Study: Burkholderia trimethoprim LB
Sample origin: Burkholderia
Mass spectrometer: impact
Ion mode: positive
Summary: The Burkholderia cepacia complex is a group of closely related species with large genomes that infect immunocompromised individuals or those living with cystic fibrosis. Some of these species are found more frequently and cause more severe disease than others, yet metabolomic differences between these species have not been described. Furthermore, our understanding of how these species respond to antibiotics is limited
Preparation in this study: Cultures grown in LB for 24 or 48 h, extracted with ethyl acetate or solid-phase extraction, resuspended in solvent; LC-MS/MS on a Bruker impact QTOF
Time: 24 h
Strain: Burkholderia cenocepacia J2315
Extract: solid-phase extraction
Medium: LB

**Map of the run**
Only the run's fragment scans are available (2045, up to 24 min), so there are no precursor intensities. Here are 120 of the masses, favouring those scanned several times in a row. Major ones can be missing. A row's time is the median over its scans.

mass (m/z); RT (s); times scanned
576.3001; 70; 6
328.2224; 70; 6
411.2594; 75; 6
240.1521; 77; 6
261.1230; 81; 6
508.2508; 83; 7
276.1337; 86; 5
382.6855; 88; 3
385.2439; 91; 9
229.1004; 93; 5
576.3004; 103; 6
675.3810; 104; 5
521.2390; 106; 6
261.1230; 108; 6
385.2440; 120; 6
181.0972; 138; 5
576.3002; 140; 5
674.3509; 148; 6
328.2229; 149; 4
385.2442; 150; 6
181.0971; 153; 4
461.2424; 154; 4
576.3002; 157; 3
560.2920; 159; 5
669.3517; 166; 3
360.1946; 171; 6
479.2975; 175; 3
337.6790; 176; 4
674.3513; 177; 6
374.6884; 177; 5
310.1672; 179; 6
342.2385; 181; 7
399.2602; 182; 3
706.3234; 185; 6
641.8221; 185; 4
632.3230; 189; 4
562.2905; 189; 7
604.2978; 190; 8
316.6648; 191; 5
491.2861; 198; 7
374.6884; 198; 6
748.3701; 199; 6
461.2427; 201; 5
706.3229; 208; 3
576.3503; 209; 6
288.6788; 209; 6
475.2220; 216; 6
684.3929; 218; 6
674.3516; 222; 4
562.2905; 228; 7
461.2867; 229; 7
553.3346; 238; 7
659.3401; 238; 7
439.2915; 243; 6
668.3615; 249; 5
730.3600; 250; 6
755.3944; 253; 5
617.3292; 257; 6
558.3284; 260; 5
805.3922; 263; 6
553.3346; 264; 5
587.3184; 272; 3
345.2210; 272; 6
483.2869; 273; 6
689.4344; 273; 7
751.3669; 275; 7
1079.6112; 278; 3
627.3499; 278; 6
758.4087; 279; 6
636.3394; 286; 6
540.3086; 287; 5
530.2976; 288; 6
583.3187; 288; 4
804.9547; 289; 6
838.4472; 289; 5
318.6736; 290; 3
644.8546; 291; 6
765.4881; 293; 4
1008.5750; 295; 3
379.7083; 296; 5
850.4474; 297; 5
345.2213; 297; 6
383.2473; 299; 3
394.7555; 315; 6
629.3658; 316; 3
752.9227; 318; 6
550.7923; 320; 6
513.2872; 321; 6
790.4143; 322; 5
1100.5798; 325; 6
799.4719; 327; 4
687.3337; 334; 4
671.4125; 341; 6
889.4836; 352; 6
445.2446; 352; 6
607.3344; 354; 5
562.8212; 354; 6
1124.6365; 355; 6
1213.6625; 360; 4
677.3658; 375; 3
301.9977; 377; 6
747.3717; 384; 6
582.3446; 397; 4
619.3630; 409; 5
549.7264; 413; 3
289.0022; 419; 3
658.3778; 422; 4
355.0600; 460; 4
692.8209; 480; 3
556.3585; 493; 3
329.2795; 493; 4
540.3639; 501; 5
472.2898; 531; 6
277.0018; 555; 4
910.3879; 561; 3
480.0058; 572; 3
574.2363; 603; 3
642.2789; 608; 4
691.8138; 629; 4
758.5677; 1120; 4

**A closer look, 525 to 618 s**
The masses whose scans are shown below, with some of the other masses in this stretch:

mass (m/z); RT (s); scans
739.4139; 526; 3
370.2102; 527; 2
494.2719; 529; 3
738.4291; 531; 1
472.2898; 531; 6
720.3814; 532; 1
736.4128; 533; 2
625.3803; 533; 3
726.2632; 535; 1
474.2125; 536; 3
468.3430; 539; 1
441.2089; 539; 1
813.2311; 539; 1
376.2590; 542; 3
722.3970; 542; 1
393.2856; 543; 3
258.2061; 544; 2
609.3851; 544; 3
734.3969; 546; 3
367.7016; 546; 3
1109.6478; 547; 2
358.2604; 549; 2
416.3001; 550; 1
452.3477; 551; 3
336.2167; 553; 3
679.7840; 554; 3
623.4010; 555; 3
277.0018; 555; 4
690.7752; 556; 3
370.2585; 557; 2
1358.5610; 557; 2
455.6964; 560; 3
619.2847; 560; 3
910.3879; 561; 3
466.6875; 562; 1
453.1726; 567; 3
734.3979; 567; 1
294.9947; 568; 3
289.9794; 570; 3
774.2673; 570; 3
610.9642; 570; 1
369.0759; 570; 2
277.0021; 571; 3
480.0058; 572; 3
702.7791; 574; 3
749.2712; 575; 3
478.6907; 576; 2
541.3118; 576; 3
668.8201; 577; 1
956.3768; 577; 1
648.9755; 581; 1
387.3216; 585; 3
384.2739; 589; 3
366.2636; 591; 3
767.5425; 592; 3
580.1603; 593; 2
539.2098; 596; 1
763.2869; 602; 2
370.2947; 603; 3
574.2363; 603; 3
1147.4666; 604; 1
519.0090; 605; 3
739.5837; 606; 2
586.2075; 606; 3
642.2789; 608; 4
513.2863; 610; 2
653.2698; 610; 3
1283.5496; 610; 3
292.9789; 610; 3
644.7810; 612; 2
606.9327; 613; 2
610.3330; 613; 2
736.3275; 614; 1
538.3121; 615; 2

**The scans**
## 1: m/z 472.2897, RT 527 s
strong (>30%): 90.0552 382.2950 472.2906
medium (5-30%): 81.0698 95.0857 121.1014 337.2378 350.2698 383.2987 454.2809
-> Composition C24H42NO8+; not identified further. Class: Carboxylic acids and derivatives.
Peak formulas, by exact mass: m/z 472.2906 C24H42NO8+ precursor | m/z 454.2809 C24H40NO7+ | m/z 382.2950 C22H40NO4+ | m/z 350.2698 C21H36NO3+ | m/z 337.2378 C20H33O4+ | m/z 121.1014 C9H13+ | m/z 95.0857 C7H11+ | m/z 90.0552 C3H8NO2+ | m/z 81.0698 C6H9+

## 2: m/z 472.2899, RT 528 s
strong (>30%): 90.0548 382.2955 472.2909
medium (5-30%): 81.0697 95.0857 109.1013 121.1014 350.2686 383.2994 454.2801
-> Composition C24H42NO8+; not identified further. Class: Carboxylic acids and derivatives.
Peak formulas, by exact mass: m/z 472.2909 C24H42NO8+ precursor | m/z 454.2801 C24H40NO7+ | m/z 382.2955 C22H40NO4+ | m/z 350.2686 C21H36NO3+ | m/z 121.1014 C9H13+ | m/z 109.1013 C8H13+ | m/z 95.0857 C7H11+ | m/z 90.0548 C3H8NO2+ | m/z 81.0697 C6H9+

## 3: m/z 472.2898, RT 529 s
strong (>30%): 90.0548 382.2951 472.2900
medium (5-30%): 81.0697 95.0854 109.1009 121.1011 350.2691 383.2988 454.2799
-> Ion C24H42NO8+, likely [M+H]+ of C24H41NO8; structure open. Class: Carboxylic acids and derivatives.
Peak formulas, by exact mass: m/z 472.2900 C24H42NO8+ precursor | m/z 454.2799 C24H40NO7+ | m/z 382.2951 C22H40NO4+ | m/z 350.2691 C21H36NO3+ | m/z 121.1011 C9H13+ | m/z 109.1009 C8H13+ | m/z 95.0854 C7H11+ | m/z 90.0548 C3H8NO2+ | m/z 81.0697 C6H9+

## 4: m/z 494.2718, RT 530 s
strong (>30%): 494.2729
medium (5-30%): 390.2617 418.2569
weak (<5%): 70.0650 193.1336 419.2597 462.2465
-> Comes out with scan 3, and together they fit one molecule, C24H41NO8, as [M+H]+ there and [M+Na]+ here. That would make the ion C24H41NNaO8+.
Peak formulas, by exact mass: m/z 494.2729 C24H41NNaO8+ precursor | m/z 462.2465 C23H37NNaO7+ | m/z 418.2569 C22H37NNaO5+ | m/z 390.2617 C21H37NNaO4+ | m/z 70.0650 C4H8N+

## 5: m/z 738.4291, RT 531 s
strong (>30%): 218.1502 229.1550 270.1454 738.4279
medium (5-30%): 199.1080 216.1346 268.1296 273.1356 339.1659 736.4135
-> Formula candidates: C39H61N3NaO9+, score 0.38.

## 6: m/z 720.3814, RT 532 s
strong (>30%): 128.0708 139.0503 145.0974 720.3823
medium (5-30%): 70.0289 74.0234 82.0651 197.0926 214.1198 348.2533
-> Fragments with one fitting formula: 145.0974 C6H13N2O2+, 139.0503 C6H7N2O2+, 128.0708 C6H10NO2+, 82.0651 C5H8N+, 74.0234 C2H4NO2+, 70.0289 C3H4NO+.

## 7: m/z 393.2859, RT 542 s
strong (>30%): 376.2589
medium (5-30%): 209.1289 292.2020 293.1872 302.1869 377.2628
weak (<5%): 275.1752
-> Ion C21H37N4O3+, likely [M+NH4]+ of C21H33N3O3; structure open. Class: Benzene and substituted derivatives.
Possible structures for C21H33N3O3 [M+NH4]+ (probability): CC(C)(C)C(=O)Nc1cc(NC(=O)C(C)(C)C)cc(NC(=O)C(C)(C)C)c1 0.52 | N-[3,5-bis(2-methylbutanoylamino)phenyl]-2-methylbutanamide, CCC(C)C(=O)Nc1cc(NC(=O)C(C)CC)cc(NC(=O)C(C)CC)c1 0.05 | not listed 0.43
Peak formulas, by exact mass: m/z 376.2589 C21H34N3O3+ | m/z 302.1869 C19H26O3+• | m/z 293.1872 C16H25N2O3+ | m/z 292.2020 C16H26N3O2+ | m/z 275.1752 C16H23N2O2+ | m/z 209.1289 C11H17N2O2+

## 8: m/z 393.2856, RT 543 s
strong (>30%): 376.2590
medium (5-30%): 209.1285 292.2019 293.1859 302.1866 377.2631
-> Ion C21H37N4O3+, likely [M+NH4]+ of C21H33N3O3; structure open. Class: Benzene and substituted derivatives.
Possible structures for C21H33N3O3 [M+NH4]+ (probability): CC(C)(C)C(=O)Nc1cc(NC(=O)C(C)(C)C)cc(NC(=O)C(C)(C)C)c1 0.52 | N-[3,5-bis(2-methylbutanoylamino)phenyl]-2-methylbutanamide, CCC(C)C(=O)Nc1cc(NC(=O)C(C)CC)cc(NC(=O)C(C)CC)c1 0.05 | not listed 0.43
Peak formulas, by exact mass: m/z 376.2590 C21H34N3O3+ | m/z 302.1866 C19H26O3+• | m/z 293.1859 C16H25N2O3+ | m/z 292.2019 C16H26N3O2+ | m/z 209.1285 C11H17N2O2+

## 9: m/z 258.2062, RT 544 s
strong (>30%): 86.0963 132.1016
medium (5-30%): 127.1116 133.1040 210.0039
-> Ion C14H28NO3+, likely [M+H]+ of C14H27NO3; structure open. Class: Carboxylic acids and derivatives.
Possible structures for C14H27NO3 [M+H]+ (probability): Leu-C8:0, CCCCCCCC(=O)NC(CC(C)C)C(=O)O 0.14 | 3-methyl-2-(octanoylamino)pentanoic acid, CCCCCCCC(=O)NC(C(=O)O)C(C)CC (in silico) 0.06 | not listed 0.80
Peak formulas, by exact mass: m/z 132.1016 C6H14NO2+ | m/z 127.1116 C8H15O+ | m/z 86.0963 C5H12N+

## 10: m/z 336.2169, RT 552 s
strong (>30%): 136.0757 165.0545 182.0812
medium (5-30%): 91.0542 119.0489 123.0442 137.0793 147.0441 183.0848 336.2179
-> Neutral formula C19H29NO4 ([M+H]+); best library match C10:0 N-Acyl Tyrosine, SMILES CCCCCCCCCC(=O)NC(Cc1ccc(O)cc1)C(=O)O. (Organic acids and derivatives / Carboxylic acids and derivatives).
Peak formulas, by exact mass: m/z 336.2179 C19H30NO4+ precursor | m/z 182.0812 C9H12NO3+ | m/z 165.0545 C9H9O3+ | m/z 147.0441 C9H7O2+ | m/z 136.0757 C8H10NO+ tyrosine immonium | m/z 123.0442 C7H7O2+ | m/z 119.0489 C8H7O+ | m/z 91.0542 C7H7+ benzyl/tropylium

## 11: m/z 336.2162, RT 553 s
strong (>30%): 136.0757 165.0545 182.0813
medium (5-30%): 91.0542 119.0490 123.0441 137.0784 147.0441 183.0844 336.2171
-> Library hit: C10:0 N-Acyl Tyrosine; C19H29NO4; [M+H]+; CCCCCCCCCC(=O)NC(Cc1ccc(O)cc1)C(=O)O. Compound class: Carboxylic acids and derivatives.
Peak formulas, by exact mass: m/z 336.2171 C19H30NO4+ precursor | m/z 182.0813 C9H12NO3+ | m/z 165.0545 C9H9O3+ | m/z 147.0441 C9H7O2+ | m/z 136.0757 C8H10NO+ tyrosine immonium | m/z 123.0441 C7H7O2+ | m/z 119.0490 C8H7O+ | m/z 91.0542 C7H7+ benzyl/tropylium

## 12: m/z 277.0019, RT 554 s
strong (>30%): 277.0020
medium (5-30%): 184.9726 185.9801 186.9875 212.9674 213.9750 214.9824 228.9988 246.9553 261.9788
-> Ion C10H13O3S3+, likely [M+H]+ of C10H12O3S3; structure open.
Peak formulas, by exact mass: m/z 277.0020 C10H13O3S3+ precursor | m/z 261.9788 C9H10O3S3+• | m/z 246.9553 C8H7O3S3+ | m/z 228.9988 C9H9O3S2+ | m/z 214.9824 C8H7O3S2+ | m/z 213.9750 C8H6O3S2+• | m/z 212.9674 C8H5O3S2+ | m/z 186.9875 C7H7O2S2+ | m/z 185.9801 C7H6O2S2+• | m/z 184.9726 C7H5O2S2+

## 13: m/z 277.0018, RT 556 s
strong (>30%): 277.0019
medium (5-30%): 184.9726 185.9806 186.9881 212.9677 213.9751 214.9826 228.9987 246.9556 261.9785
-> Ion C10H13O3S3+, likely [M+H]+ of C10H12O3S3; structure open.
Peak formulas, by exact mass: m/z 277.0019 C10H13O3S3+ precursor | m/z 261.9785 C9H10O3S3+• | m/z 246.9556 C8H7O3S3+ | m/z 228.9987 C9H9O3S2+ | m/z 214.9826 C8H7O3S2+ | m/z 213.9751 C8H6O3S2+• | m/z 212.9677 C8H5O3S2+ | m/z 186.9881 C7H7O2S2+ | m/z 185.9806 C7H6O2S2+• | m/z 184.9726 C7H5O2S2+

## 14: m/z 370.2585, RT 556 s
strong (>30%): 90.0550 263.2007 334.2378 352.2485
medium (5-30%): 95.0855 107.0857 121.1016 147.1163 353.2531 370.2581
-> Composition C20H36NO5+; not identified further.
Peak formulas, by exact mass: m/z 370.2581 C20H36NO5+ precursor | m/z 352.2485 C20H34NO4+ | m/z 334.2378 C20H32NO3+ | m/z 263.2007 C17H27O2+ | m/z 147.1163 C11H15+ | m/z 121.1016 C9H13+ | m/z 107.0857 C8H11+ | m/z 95.0855 C7H11+ | m/z 90.0550 C3H8NO2+

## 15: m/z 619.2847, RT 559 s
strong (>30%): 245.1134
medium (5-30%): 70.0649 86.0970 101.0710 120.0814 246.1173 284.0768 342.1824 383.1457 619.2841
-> Fragments with one fitting formula: 120.0814 C8H10N+, 101.0710 C4H9N2O+, 86.0970 C5H12N+, 70.0649 C4H8N+.

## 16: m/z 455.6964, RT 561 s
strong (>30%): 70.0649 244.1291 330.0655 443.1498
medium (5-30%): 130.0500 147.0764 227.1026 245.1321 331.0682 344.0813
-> Fragments with one fitting formula: 147.0764 C5H11N2O3+, 130.0500 C5H8NO3+, 70.0649 C4H8N+. Commonly read as 70.0649 (proline immonium), though other structures fit.

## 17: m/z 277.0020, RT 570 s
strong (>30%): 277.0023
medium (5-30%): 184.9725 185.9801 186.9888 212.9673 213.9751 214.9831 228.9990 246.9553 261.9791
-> Ion C10H13O3S3+, likely [M+H]+ of C10H12O3S3; structure open. Class: Phenols.
Peak formulas, by exact mass: m/z 277.0023 C10H13O3S3+ precursor | m/z 261.9791 C9H10O3S3+• | m/z 246.9553 C8H7O3S3+ | m/z 228.9990 C9H9O3S2+ | m/z 214.9831 C8H7O3S2+ | m/z 213.9751 C8H6O3S2+• | m/z 212.9673 C8H5O3S2+ | m/z 186.9888 C7H7O2S2+ | m/z 185.9801 C7H6O2S2+• | m/z 184.9725 C7H5O2S2+

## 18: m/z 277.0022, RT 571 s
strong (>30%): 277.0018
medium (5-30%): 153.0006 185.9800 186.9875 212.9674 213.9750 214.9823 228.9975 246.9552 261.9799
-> Ion C10H13O3S3+, likely [M+H]+ of C10H12O3S3; structure open. Class: Phenols.
Peak formulas, by exact mass: m/z 277.0018 C10H13O3S3+ precursor | m/z 246.9552 C8H7O3S3+ | m/z 214.9823 C8H7O3S2+ | m/z 213.9750 C8H6O3S2+• | m/z 212.9674 C8H5O3S2+ | m/z 186.9875 C7H7O2S2+ | m/z 185.9800 C7H6O2S2+• | m/z 153.0006 C7H5O2S+

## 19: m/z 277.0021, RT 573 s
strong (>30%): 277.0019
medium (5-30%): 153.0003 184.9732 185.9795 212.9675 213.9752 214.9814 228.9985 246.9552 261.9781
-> Ion C10H13O3S3+, likely [M+H]+ of C10H12O3S3; structure open. Class: Phenols.
Peak formulas, by exact mass: m/z 277.0019 C10H13O3S3+ precursor | m/z 261.9781 C9H10O3S3+• | m/z 246.9552 C8H7O3S3+ | m/z 228.9985 C9H9O3S2+ | m/z 213.9752 C8H6O3S2+• | m/z 212.9675 C8H5O3S2+ | m/z 185.9795 C7H6O2S2+• | m/z 184.9732 C7H5O2S2+ | m/z 153.0003 C7H5O2S+

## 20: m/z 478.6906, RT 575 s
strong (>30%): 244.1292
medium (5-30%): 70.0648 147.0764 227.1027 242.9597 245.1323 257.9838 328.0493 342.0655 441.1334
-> Fragments with one fitting formula: 147.0764 C5H11N2O3+, 70.0648 C4H8N+. Commonly read as 70.0648 (proline immonium), though other structures fit.

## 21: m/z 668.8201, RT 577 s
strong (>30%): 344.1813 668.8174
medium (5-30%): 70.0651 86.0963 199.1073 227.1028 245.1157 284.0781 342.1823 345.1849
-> Fragments with one fitting formula: 86.0963 C5H12N+, 70.0651 C4H8N+. Commonly read as 70.0651 (proline immonium), though other structures fit.

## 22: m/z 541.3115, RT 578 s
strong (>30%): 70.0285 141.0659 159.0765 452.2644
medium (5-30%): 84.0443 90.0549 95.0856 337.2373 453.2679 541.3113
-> Tentative composition C27H45N2O9+.
Peak formulas, by exact mass: m/z 541.3113 C27H45N2O9+ precursor | m/z 452.2644 C24H38NO7+ | m/z 337.2373 C20H33O4+ | m/z 159.0765 C6H11N2O3+ | m/z 141.0659 C6H9N2O2+ | m/z 95.0856 C7H11+ | m/z 90.0549 C3H8NO2+ | m/z 84.0443 C4H6NO+ | m/z 70.0285 C3H4NO+

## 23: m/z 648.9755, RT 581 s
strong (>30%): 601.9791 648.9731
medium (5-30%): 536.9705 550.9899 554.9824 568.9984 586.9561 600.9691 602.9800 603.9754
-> Likely inorganic or metal-containing ion.

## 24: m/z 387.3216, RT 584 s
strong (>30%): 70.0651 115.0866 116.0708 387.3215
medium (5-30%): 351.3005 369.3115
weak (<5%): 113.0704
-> Level 3: C21H42N2O4 | [M+H]+ | 3-hydroxyhexadecanoyl ornithine or isomer | CCCCCCCCCCCCCC(O)CC(=O)NC(CCCN)C(=O)O The spectrum does not separate it from (3-hydroxypentadecanoyl)lysine.
Peak formulas, by exact mass: m/z 387.3215 C21H43N2O4+ precursor | m/z 369.3115 C21H41N2O3+ | m/z 351.3005 C21H39N2O2+ | m/z 116.0708 C5H10NO2+ | m/z 115.0866 C5H11N2O+ | m/z 113.0704 C5H9N2O+ | m/z 70.0651 C4H8N+

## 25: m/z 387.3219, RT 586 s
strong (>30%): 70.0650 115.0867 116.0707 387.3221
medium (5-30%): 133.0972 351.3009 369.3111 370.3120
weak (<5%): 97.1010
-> Level 3: C21H42N2O4 | [M+H]+ | 3-hydroxyhexadecanoyl ornithine or isomer | C(C(=O)NC(CCCN)C(=O)O)C(O)CCCCCCCCCCCCC The spectrum does not place double bonds or branches.
Peak formulas, by exact mass: m/z 387.3221 C21H43N2O4+ precursor | m/z 369.3111 C21H41N2O3+ | m/z 351.3009 C21H39N2O2+ | m/z 133.0972 C5H13N2O2+ | m/z 116.0707 C5H10NO2+ | m/z 115.0867 C5H11N2O+ | m/z 97.1010 C7H13+ | m/z 70.0650 C4H8N+

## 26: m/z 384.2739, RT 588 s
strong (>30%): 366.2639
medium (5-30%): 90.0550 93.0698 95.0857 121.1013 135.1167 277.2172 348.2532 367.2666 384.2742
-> Composition C21H38NO5+; not identified further.
Peak formulas, by exact mass: m/z 384.2742 C21H38NO5+ precursor | m/z 366.2639 C21H36NO4+ | m/z 348.2532 C21H34NO3+ | m/z 277.2172 C18H29O2+ | m/z 135.1167 C10H15+ | m/z 121.1013 C9H13+ | m/z 95.0857 C7H11+ | m/z 93.0698 C7H9+ | m/z 90.0550 C3H8NO2+

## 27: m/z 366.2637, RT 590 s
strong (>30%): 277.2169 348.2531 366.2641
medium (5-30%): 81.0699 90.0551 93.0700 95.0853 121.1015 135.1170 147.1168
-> Composition C21H36NO4+; not identified further.
Peak formulas, by exact mass: m/z 366.2641 C21H36NO4+ precursor | m/z 348.2531 C21H34NO3+ | m/z 277.2169 C18H29O2+ | m/z 147.1168 C11H15+ | m/z 135.1170 C10H15+ | m/z 121.1015 C9H13+ | m/z 95.0853 C7H11+ | m/z 93.0700 C7H9+ | m/z 90.0551 C3H8NO2+ | m/z 81.0699 C6H9+

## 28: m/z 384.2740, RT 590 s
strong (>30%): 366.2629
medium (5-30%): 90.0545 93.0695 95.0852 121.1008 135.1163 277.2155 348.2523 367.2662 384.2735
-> Composition C21H38NO5+; not identified further.
Peak formulas, by exact mass: m/z 384.2735 C21H38NO5+ precursor | m/z 366.2629 C21H36NO4+ | m/z 348.2523 C21H34NO3+ | m/z 277.2155 C18H29O2+ | m/z 135.1163 C10H15+ | m/z 121.1008 C9H13+ | m/z 95.0852 C7H11+ | m/z 93.0695 C7H9+ | m/z 90.0545 C3H8NO2+

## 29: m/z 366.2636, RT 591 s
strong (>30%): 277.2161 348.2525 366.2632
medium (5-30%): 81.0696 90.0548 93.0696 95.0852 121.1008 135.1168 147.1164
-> Composition C21H36NO4+; not identified further.
Peak formulas, by exact mass: m/z 366.2632 C21H36NO4+ precursor | m/z 348.2525 C21H34NO3+ | m/z 277.2161 C18H29O2+ | m/z 147.1164 C11H15+ | m/z 135.1168 C10H15+ | m/z 121.1008 C9H13+ | m/z 95.0852 C7H11+ | m/z 93.0696 C7H9+ | m/z 90.0548 C3H8NO2+ | m/z 81.0696 C6H9+

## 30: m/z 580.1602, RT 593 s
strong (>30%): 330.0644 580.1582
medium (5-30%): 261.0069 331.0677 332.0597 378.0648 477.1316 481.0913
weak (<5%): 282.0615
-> Formula candidates: C25H30N3O11S+, score 0.19.

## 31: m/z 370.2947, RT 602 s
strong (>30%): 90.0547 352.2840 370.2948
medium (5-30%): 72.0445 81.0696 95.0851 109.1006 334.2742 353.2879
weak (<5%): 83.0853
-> Composition C21H40NO4+; not identified further.
Peak formulas, by exact mass: m/z 370.2948 C21H40NO4+ precursor | m/z 352.2840 C21H38NO3+ | m/z 334.2742 C21H36NO2+ | m/z 109.1006 C8H13+ | m/z 95.0851 C7H11+ | m/z 90.0547 C3H8NO2+ | m/z 83.0853 C6H11+ | m/z 81.0696 C6H9+ | m/z 72.0445 C3H6NO+

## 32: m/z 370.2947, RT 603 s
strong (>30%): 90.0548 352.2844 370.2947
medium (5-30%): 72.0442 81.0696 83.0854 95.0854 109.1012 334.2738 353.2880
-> Composition C21H40NO4+; not identified further.
Peak formulas, by exact mass: m/z 370.2947 C21H40NO4+ precursor | m/z 352.2844 C21H38NO3+ | m/z 334.2738 C21H36NO2+ | m/z 109.1012 C8H13+ | m/z 95.0854 C7H11+ | m/z 90.0548 C3H8NO2+ | m/z 83.0854 C6H11+ | m/z 81.0696 C6H9+ | m/z 72.0442 C3H6NO+

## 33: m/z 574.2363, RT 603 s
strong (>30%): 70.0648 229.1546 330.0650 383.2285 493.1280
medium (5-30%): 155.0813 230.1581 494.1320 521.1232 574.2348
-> Tentative composition C24H40N5O7S2+.
Peak formulas, by exact mass: m/z 574.2348 C24H40N5O7S2+ precursor | m/z 330.0650 C13H16NO7S+ | m/z 229.1546 C11H21N2O3+ | m/z 155.0813 C7H11N2O2+ | m/z 70.0648 C4H8N+

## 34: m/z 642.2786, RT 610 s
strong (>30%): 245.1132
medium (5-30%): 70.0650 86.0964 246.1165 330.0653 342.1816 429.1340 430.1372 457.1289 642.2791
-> Fragments with one fitting formula: 86.0964 C5H12N+, 70.0650 C4H8N+.

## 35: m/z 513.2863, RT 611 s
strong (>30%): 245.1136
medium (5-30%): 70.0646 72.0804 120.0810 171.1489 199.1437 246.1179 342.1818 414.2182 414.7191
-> Fragments with one fitting formula: 120.0810 C8H10N+, 72.0804 C4H10N+, 70.0646 C4H8N+. Commonly read as 70.0646 (proline immonium), though other structures fit.

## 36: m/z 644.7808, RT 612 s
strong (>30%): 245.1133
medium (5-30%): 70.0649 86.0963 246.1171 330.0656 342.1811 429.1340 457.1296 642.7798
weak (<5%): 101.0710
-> Fragments with one fitting formula: 86.0963 C5H12N+, 70.0649 C4H8N+.

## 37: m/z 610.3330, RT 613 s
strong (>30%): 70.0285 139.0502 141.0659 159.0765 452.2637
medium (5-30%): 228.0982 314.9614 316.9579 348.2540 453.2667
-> Fragments with one fitting formula: 159.0765 C6H11N2O3+, 141.0659 C6H9N2O2+, 139.0502 C6H7N2O2+, 70.0285 C3H4NO+.

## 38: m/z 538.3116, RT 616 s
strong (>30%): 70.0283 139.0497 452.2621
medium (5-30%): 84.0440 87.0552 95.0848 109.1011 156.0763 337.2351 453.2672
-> Fragments with one fitting formula: 156.0763 C6H10N3O2+, 139.0497 C6H7N2O2+, 109.1011 C8H13+, 87.0552 C3H7N2O+, 84.0440 C4H6NO+, 70.0283 C3H4NO+.

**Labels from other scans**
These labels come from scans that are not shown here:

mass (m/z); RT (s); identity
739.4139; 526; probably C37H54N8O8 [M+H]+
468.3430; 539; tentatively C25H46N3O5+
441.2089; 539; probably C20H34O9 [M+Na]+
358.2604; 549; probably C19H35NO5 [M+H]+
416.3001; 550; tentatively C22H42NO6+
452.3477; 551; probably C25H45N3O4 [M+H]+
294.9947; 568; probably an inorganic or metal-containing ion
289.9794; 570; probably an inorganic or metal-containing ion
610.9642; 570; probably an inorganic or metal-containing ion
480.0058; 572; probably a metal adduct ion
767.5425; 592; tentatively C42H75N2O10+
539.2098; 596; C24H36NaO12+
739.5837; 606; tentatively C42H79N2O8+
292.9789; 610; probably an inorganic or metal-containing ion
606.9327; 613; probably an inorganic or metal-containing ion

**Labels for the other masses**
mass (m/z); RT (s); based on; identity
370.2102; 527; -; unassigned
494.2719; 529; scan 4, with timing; probably [M+Na]+ of the molecule that gives 472.2898 (C24H41NO8)
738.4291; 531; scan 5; unassigned
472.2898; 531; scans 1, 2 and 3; probably C24H41NO8 [M+H]+
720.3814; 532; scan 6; unassigned
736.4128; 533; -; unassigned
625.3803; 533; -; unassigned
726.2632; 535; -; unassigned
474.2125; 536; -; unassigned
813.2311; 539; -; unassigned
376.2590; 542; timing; probably [M+H]+ of the molecule that gives 393.2856 (C21H33N3O3)
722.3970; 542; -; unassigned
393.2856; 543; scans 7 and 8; probably C21H33N3O3 [M+NH4]+
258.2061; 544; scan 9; probably C14H27NO3 [M+H]+
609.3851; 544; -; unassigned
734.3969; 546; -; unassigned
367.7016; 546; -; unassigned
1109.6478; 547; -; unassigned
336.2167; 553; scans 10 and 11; putatively C10:0 N-Acyl Tyrosine, C19H29NO4 [M+H]+
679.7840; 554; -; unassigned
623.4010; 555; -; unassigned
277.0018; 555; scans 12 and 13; probably C10H12O3S3 [M+H]+
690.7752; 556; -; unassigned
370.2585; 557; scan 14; C20H36NO5+
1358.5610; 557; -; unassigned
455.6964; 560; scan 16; unassigned
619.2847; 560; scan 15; unassigned
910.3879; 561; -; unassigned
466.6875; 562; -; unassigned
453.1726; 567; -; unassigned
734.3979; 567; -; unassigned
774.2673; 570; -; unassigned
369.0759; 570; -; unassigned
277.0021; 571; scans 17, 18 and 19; probably C10H12O3S3 [M+H]+
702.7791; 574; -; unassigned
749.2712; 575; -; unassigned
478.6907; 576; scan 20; unassigned
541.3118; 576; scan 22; tentatively C27H45N2O9+
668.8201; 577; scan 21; unassigned
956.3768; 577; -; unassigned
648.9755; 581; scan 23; probably an inorganic or metal-containing ion
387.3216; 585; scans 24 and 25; tentatively 3-hydroxyhexadecanoyl ornithine or an isomer, C21H42N2O4 [M+H]+
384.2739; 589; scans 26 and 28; C21H38NO5+
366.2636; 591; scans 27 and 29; C21H36NO4+
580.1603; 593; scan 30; unassigned
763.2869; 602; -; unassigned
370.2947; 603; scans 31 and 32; C21H40NO4+
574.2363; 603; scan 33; tentatively C24H40N5O7S2+
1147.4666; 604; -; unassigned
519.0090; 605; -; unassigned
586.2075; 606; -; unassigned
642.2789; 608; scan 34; unassigned
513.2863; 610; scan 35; unassigned
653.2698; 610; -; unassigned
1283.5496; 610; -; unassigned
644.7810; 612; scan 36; unassigned
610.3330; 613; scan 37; unassigned
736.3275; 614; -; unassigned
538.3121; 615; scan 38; unassigned

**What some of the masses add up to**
- At 531 s, 2 masses probably come from one molecule, C24H41NO8: 472.2898 [M+H]+ and 494.2719 [M+Na]+.
- At 543 s, 2 masses probably come from one molecule, C21H33N3O3: 393.2856 [M+NH4]+ and 376.2590 [M+H]+.